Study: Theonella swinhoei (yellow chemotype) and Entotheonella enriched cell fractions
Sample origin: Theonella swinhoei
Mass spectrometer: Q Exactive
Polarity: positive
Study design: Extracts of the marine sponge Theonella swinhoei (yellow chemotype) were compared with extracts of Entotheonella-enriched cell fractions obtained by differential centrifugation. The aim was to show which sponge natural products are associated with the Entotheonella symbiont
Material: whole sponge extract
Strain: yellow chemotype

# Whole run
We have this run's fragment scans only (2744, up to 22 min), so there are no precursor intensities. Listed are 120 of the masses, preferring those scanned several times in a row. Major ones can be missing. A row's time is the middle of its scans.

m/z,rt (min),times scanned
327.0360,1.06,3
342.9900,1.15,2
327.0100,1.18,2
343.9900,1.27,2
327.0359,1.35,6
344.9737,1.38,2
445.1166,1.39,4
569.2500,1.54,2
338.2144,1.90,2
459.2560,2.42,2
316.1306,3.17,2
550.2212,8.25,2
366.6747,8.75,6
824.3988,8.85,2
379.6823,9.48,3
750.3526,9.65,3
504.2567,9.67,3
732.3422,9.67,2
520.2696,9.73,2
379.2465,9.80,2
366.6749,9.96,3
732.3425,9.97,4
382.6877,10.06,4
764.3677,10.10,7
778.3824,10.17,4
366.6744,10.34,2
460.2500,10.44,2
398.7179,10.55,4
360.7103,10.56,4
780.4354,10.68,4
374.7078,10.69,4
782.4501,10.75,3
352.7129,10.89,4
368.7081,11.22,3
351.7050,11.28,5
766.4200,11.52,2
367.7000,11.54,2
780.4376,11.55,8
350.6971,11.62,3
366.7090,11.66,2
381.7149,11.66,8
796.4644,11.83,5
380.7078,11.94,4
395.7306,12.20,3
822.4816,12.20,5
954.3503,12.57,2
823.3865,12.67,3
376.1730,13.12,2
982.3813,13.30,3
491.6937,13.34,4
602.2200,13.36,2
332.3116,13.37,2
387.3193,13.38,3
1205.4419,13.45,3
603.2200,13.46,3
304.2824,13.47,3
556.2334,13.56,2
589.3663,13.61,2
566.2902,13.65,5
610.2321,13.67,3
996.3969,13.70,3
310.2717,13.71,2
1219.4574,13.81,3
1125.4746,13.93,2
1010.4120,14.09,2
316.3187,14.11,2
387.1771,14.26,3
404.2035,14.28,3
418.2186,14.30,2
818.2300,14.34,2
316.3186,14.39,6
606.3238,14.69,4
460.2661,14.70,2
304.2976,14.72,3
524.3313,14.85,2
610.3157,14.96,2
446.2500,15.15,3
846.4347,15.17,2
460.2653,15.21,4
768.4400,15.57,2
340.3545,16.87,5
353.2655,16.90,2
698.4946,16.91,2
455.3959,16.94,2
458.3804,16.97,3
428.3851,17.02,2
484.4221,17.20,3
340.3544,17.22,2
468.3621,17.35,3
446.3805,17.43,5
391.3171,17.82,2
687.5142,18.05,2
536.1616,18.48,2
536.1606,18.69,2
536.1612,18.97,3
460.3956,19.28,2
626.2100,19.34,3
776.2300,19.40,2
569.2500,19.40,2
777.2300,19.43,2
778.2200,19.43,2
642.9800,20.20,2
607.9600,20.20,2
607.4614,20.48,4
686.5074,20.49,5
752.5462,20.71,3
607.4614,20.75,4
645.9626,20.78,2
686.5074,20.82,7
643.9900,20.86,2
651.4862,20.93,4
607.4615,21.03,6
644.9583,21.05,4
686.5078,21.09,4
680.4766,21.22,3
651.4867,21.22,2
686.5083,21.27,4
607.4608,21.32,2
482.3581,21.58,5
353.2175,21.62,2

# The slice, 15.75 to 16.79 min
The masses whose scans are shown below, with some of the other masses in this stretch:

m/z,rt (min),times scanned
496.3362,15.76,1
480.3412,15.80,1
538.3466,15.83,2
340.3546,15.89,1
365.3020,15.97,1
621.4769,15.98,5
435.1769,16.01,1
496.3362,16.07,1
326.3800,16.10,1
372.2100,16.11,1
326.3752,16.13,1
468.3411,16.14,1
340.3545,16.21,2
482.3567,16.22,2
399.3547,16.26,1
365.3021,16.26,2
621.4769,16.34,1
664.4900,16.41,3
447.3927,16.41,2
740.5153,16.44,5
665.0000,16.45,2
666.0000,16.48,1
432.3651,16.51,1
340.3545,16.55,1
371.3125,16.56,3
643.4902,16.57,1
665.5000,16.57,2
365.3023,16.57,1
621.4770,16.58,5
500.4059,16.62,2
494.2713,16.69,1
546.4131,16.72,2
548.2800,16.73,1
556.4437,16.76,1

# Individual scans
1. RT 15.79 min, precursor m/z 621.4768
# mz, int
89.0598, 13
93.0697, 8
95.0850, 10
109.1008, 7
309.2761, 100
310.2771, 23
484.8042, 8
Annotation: Fragments with one fitting formula: 109.1008 C8H13+, 95.0850 C7H11+, 93.0697 C7H9+, 89.0598 C4H9O2+.

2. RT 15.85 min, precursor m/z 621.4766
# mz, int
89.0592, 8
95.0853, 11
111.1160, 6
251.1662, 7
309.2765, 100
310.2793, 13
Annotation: Fragments with one fitting formula: 111.1160 C8H15+, 95.0853 C7H11+, 89.0592 C4H9O2+.

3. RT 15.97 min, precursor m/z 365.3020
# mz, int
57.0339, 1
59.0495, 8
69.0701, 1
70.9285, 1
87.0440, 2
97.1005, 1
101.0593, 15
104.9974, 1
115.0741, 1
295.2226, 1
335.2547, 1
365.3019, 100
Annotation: Candidate ion formulas, none certain: C23H41O3+ 0.82. If right, neutral C23H40O3, [M+H]+. Under C23H41O3+: fragments: 115.0741 C6H11O2+, 101.0593 C5H9O2+, 97.1005 C7H13+, 87.0440 C4H7O2+, 69.0701 C5H9+, 59.0495 C3H7O+, 57.0339 C3H5O+.

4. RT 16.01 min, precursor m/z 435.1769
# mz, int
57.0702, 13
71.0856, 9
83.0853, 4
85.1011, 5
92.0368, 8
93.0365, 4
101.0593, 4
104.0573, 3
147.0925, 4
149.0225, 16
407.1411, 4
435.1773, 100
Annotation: Fragments with one fitting formula: 101.0593 C5H9O2+, 85.1011 C6H13+, 83.0853 C6H11+, 71.0856 C5H11+, 57.0702 C4H9+. Candidate ion formulas, none certain: C18H31N2O8S+ 0.08.

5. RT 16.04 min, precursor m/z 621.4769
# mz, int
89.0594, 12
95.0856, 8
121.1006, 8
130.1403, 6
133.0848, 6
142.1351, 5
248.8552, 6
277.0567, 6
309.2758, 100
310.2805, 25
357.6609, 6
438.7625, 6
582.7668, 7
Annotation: Fragments with one fitting formula: 121.1006 C9H13+, 95.0856 C7H11+, 89.0594 C4H9O2+.

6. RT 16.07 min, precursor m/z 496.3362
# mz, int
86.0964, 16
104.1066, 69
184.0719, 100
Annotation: Lipid: LPC 16:0 (C24H50NO7P, [M+H]+).
Peak formulas, by exact mass: m/z 184.0719 C5H15NO4P+; m/z 104.1066 C5H14NO+; m/z 86.0964 C5H12N+

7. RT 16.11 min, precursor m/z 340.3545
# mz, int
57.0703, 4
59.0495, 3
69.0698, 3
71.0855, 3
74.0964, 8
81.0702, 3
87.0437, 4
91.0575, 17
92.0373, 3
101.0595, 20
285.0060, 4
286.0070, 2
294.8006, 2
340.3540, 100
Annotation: Ion formula probably C22H46NO+. This ion alone may not settle the call.

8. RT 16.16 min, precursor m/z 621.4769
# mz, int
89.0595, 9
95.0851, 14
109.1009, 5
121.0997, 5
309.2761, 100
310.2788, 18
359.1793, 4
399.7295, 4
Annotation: Fragments with one fitting formula: 95.0851 C7H11+, 89.0595 C4H9O2+.

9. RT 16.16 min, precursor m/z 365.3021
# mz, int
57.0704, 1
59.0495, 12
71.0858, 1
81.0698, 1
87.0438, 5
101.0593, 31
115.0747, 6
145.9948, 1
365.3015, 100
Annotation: Precursor ion composition C23H41O3+; no structure assigned.
Peak formulas, by exact mass: m/z 365.3015 C23H41O3+ precursor; m/z 115.0747 C6H11O2+; m/z 101.0593 C5H9O2+; m/z 87.0438 C4H7O2+; m/z 81.0698 C6H9+; m/z 71.0858 C5H11+; m/z 59.0495 C3H7O+; m/z 57.0704 C4H9+

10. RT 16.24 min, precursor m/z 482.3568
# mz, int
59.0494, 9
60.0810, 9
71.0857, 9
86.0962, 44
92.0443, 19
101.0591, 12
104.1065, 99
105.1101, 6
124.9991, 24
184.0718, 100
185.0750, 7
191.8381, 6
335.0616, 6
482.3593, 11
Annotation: Level 3: C24H52NO6P | [M+H]+ | LPC O-16:0 or isomer. Compound class: ether lysophosphatidylcholine.
Peak formulas, by exact mass: m/z 482.3593 C24H53NO6P+ precursor; m/z 184.0718 C5H15NO4P+; m/z 124.9991 C2H6O4P+; m/z 104.1065 C5H14NO+; m/z 86.0962 C5H12N+; m/z 71.0857 C5H11+; m/z 60.0810 C3H10N+

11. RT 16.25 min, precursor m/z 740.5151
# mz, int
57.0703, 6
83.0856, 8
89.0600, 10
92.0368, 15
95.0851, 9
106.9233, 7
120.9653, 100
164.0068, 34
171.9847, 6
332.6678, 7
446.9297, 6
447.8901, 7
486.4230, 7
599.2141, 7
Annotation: Ion formula C39H76NNaO8P+; adduct and structure open. This ion alone may not settle the call. Some main peaks are unassigned, so the spectrum may be mixed.

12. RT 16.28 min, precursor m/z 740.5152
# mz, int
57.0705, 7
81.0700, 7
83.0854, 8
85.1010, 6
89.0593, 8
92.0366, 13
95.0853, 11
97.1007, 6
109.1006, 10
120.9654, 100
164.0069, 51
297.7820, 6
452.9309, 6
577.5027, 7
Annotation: Ion formula C39H76NNaO8P+; adduct and structure open. Some main peaks are unassigned, so the spectrum may be mixed.

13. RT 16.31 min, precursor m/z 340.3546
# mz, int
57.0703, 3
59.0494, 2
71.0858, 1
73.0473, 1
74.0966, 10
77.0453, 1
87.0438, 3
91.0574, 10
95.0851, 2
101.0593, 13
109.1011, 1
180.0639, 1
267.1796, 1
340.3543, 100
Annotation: C22H46NO+; most likely C22H45NO as [M+H]+. No structure assigned.

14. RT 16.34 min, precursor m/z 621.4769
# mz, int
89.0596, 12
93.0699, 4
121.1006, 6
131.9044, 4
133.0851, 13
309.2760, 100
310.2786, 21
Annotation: Fragments with one fitting formula: 133.0851 C6H13O3+, 121.1006 C9H13+, 89.0596 C4H9O2+.

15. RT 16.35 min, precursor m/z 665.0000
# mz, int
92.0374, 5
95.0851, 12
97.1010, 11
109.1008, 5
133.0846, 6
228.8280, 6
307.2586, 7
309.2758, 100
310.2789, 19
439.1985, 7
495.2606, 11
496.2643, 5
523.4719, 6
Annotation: Fragments with one fitting formula: 97.1010 C7H13+, 95.0851 C7H11+.

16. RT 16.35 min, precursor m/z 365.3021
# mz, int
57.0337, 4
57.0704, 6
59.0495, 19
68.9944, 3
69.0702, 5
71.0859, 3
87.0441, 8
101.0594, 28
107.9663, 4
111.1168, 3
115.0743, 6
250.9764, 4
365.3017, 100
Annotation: Fragments with one fitting formula: 111.1168 C8H15+, 101.0594 C5H9O2+, 87.0441 C4H7O2+, 57.0337 C3H5O+.

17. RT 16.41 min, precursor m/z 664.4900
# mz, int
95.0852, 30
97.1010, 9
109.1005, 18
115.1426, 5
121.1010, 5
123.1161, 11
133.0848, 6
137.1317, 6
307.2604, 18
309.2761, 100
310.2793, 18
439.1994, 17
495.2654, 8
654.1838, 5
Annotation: Fragments with one fitting formula: 137.1317 C10H17+, 123.1161 C9H15+, 109.1005 C8H13+, 97.1010 C7H13+, 95.0852 C7H11+. Candidate ion formulas, none certain: C42H66NO5+ 0.27.

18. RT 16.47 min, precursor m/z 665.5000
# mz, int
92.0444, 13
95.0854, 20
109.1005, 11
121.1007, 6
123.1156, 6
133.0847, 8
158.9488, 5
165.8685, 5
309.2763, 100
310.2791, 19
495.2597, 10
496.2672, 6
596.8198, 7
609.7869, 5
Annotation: Fragments with one fitting formula: 121.1007 C9H13+, 109.1005 C8H13+, 95.0854 C7H11+.

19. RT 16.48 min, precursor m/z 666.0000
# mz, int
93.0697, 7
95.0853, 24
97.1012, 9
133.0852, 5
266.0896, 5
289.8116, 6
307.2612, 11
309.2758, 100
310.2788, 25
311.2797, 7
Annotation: Fragments with one fitting formula: 133.0852 C6H13O3+, 97.1012 C7H13+, 95.0853 C7H11+, 93.0697 C7H9+.

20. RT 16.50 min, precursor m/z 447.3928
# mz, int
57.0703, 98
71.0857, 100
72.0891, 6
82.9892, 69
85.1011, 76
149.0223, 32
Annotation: C26H56O3P+; most likely C26H55O3P as [M+H]+. No structure assigned.
Peak formulas, by exact mass: m/z 85.1011 C6H13+; m/z 82.9892 H4O3P+; m/z 71.0857 C5H11+; m/z 57.0703 C4H9+

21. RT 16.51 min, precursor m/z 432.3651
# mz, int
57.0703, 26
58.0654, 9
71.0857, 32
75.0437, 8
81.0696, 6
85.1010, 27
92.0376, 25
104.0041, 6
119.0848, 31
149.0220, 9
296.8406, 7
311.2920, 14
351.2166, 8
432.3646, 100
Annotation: Candidate ion formulas, none certain: C24H50NO5+ 0.70. Under C24H50NO5+: assigned product ions: 311.2920 C20H39O2+, 119.0848 C9H11+, 85.1010 C6H13+, 81.0696 C6H9+, 75.0437 C3H7O2+, 71.0857 C5H11+, 57.0703 C4H9+.

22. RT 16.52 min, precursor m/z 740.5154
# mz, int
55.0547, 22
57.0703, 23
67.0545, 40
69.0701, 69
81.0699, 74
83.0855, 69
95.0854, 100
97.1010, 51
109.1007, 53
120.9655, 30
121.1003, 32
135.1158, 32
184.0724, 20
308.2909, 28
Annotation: A weak lead: PE 34:1, C39H76NO8P, [M+Na]+.
Peak formulas, by exact mass: m/z 308.2909 C18H39NNaO+; m/z 135.1158 C10H15+; m/z 121.1003 C9H13+; m/z 109.1007 C8H13+; m/z 97.1010 C7H13+; m/z 95.0854 C7H11+; m/z 83.0855 C6H11+; m/z 81.0699 C6H9+; m/z 69.0701 C5H9+; m/z 67.0545 C5H7+; m/z 57.0703 C4H9+; m/z 55.0547 C4H7+

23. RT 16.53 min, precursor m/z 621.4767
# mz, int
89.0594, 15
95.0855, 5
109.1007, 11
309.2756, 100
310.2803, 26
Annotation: Fragments with one fitting formula: 109.1007 C8H13+, 89.0594 C4H9O2+.

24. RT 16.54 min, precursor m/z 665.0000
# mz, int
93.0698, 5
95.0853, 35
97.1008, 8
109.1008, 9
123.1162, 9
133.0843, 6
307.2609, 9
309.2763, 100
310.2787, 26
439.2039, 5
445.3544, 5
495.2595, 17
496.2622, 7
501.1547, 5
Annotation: Fragments with one fitting formula: 123.1162 C9H15+, 109.1008 C8H13+, 97.1008 C7H13+, 95.0853 C7H11+, 93.0698 C7H9+.

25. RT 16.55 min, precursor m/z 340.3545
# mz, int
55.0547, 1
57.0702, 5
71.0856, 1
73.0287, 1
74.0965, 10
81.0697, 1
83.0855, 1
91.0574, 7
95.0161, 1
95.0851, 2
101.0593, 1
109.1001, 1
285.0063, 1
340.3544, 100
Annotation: C22H46NO+; most likely C22H45NO as [M+H]+. No structure assigned.
Peak formulas, by exact mass: m/z 340.3544 C22H46NO+ precursor; m/z 109.1001 C8H13+; m/z 95.0851 C7H11+; m/z 83.0855 C6H11+; m/z 81.0697 C6H9+; m/z 74.0965 C4H12N+; m/z 71.0856 C5H11+; m/z 57.0702 C4H9+; m/z 55.0547 C4H7+

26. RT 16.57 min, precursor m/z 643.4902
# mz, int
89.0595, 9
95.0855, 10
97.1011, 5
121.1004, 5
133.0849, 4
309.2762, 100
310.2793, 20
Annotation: Fragments with one fitting formula: 95.0855 C7H11+, 89.0595 C4H9O2+. Candidate ion formulas, none certain: C40H67O6+ 0.27.

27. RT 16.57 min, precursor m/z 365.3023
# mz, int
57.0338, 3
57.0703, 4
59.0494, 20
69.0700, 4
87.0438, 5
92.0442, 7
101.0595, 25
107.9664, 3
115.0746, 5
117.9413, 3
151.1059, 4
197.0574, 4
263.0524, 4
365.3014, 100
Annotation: Candidate ion formulas, none certain: C23H41O3+ 0.84. Under C23H41O3+: fragment formulas: 115.0746 C6H11O2+, 101.0595 C5H9O2+, 87.0438 C4H7O2+, 69.0700 C5H9+, 59.0494 C3H7O+, 57.0703 C4H9+, 57.0338 C3H5O+.

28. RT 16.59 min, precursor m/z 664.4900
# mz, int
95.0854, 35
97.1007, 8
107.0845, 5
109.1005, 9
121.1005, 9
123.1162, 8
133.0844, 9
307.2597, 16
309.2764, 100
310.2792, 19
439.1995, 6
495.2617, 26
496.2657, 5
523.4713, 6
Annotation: Fragments with one fitting formula: 123.1162 C9H15+, 121.1005 C9H13+, 109.1005 C8H13+, 97.1007 C7H13+, 95.0854 C7H11+.

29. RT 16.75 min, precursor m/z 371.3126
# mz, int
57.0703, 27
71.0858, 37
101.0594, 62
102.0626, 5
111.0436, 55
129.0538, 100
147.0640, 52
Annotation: Level 2: Di(2-ethylhexyl) adipate | C22H42O4 | [M+H]+ | CCCCC(CC)COC(=O)CCCCC(=O)OCC(CC)CCCC. (Lipids and lipid-like molecules > Fatty Acyls).
Peak formulas, by exact mass: m/z 147.0640 C6H11O4+; m/z 129.0538 C6H9O3+; m/z 111.0436 C6H7O2+; m/z 101.0594 C5H9O2+; m/z 71.0858 C5H11+; m/z 57.0703 C4H9+

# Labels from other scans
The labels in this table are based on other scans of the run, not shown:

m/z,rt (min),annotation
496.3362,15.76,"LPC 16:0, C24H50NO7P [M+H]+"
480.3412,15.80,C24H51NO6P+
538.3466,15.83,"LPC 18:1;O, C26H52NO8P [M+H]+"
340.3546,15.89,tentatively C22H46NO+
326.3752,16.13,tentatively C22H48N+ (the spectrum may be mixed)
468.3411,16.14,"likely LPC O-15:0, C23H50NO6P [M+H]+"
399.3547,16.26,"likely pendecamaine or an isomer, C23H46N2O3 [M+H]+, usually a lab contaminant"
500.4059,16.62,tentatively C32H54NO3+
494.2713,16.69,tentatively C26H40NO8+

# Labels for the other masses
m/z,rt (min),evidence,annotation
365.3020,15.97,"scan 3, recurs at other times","unknown (perhaps background, or a peak's tail)"
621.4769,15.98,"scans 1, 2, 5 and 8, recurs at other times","unknown (perhaps background, or a peak's tail)"
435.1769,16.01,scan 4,unknown
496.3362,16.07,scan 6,"LPC 16:0, C24H50NO7P [M+H]+"
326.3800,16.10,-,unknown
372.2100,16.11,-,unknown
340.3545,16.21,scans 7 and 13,probably C22H45NO [M+H]+
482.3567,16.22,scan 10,"tentatively LPC O-16:0 or an isomer, C24H52NO6P [M+H]+"
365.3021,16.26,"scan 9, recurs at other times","C23H41O3+ (perhaps background, or a peak's tail)"
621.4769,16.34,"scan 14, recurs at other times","unknown (perhaps background, or a peak's tail)"
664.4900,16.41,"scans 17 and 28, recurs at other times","unknown (perhaps background, or a peak's tail)"
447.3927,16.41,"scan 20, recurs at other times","probably C26H55O3P [M+H]+ (perhaps background, or a peak's tail)"
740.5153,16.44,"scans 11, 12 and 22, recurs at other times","tentatively PE 34:1, C39H76NO8P [M+Na]+ (perhaps background, or a peak's tail)"
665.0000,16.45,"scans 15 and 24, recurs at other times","unknown (perhaps background, or a peak's tail)"
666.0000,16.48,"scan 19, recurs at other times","unknown (perhaps background, or a peak's tail)"
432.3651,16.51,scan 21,unknown
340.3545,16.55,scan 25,probably C22H45NO [M+H]+
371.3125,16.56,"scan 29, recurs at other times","putatively Di(2-ethylhexyl) adipate, C22H42O4 [M+H]+, usually a lab contaminant (perhaps background, or a peak's tail)"
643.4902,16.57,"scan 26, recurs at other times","unknown (perhaps background, or a peak's tail)"
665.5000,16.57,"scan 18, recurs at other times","unknown (perhaps background, or a peak's tail)"
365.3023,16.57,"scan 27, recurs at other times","unknown (perhaps background, or a peak's tail)"
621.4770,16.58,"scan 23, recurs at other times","unknown (perhaps background, or a peak's tail)"
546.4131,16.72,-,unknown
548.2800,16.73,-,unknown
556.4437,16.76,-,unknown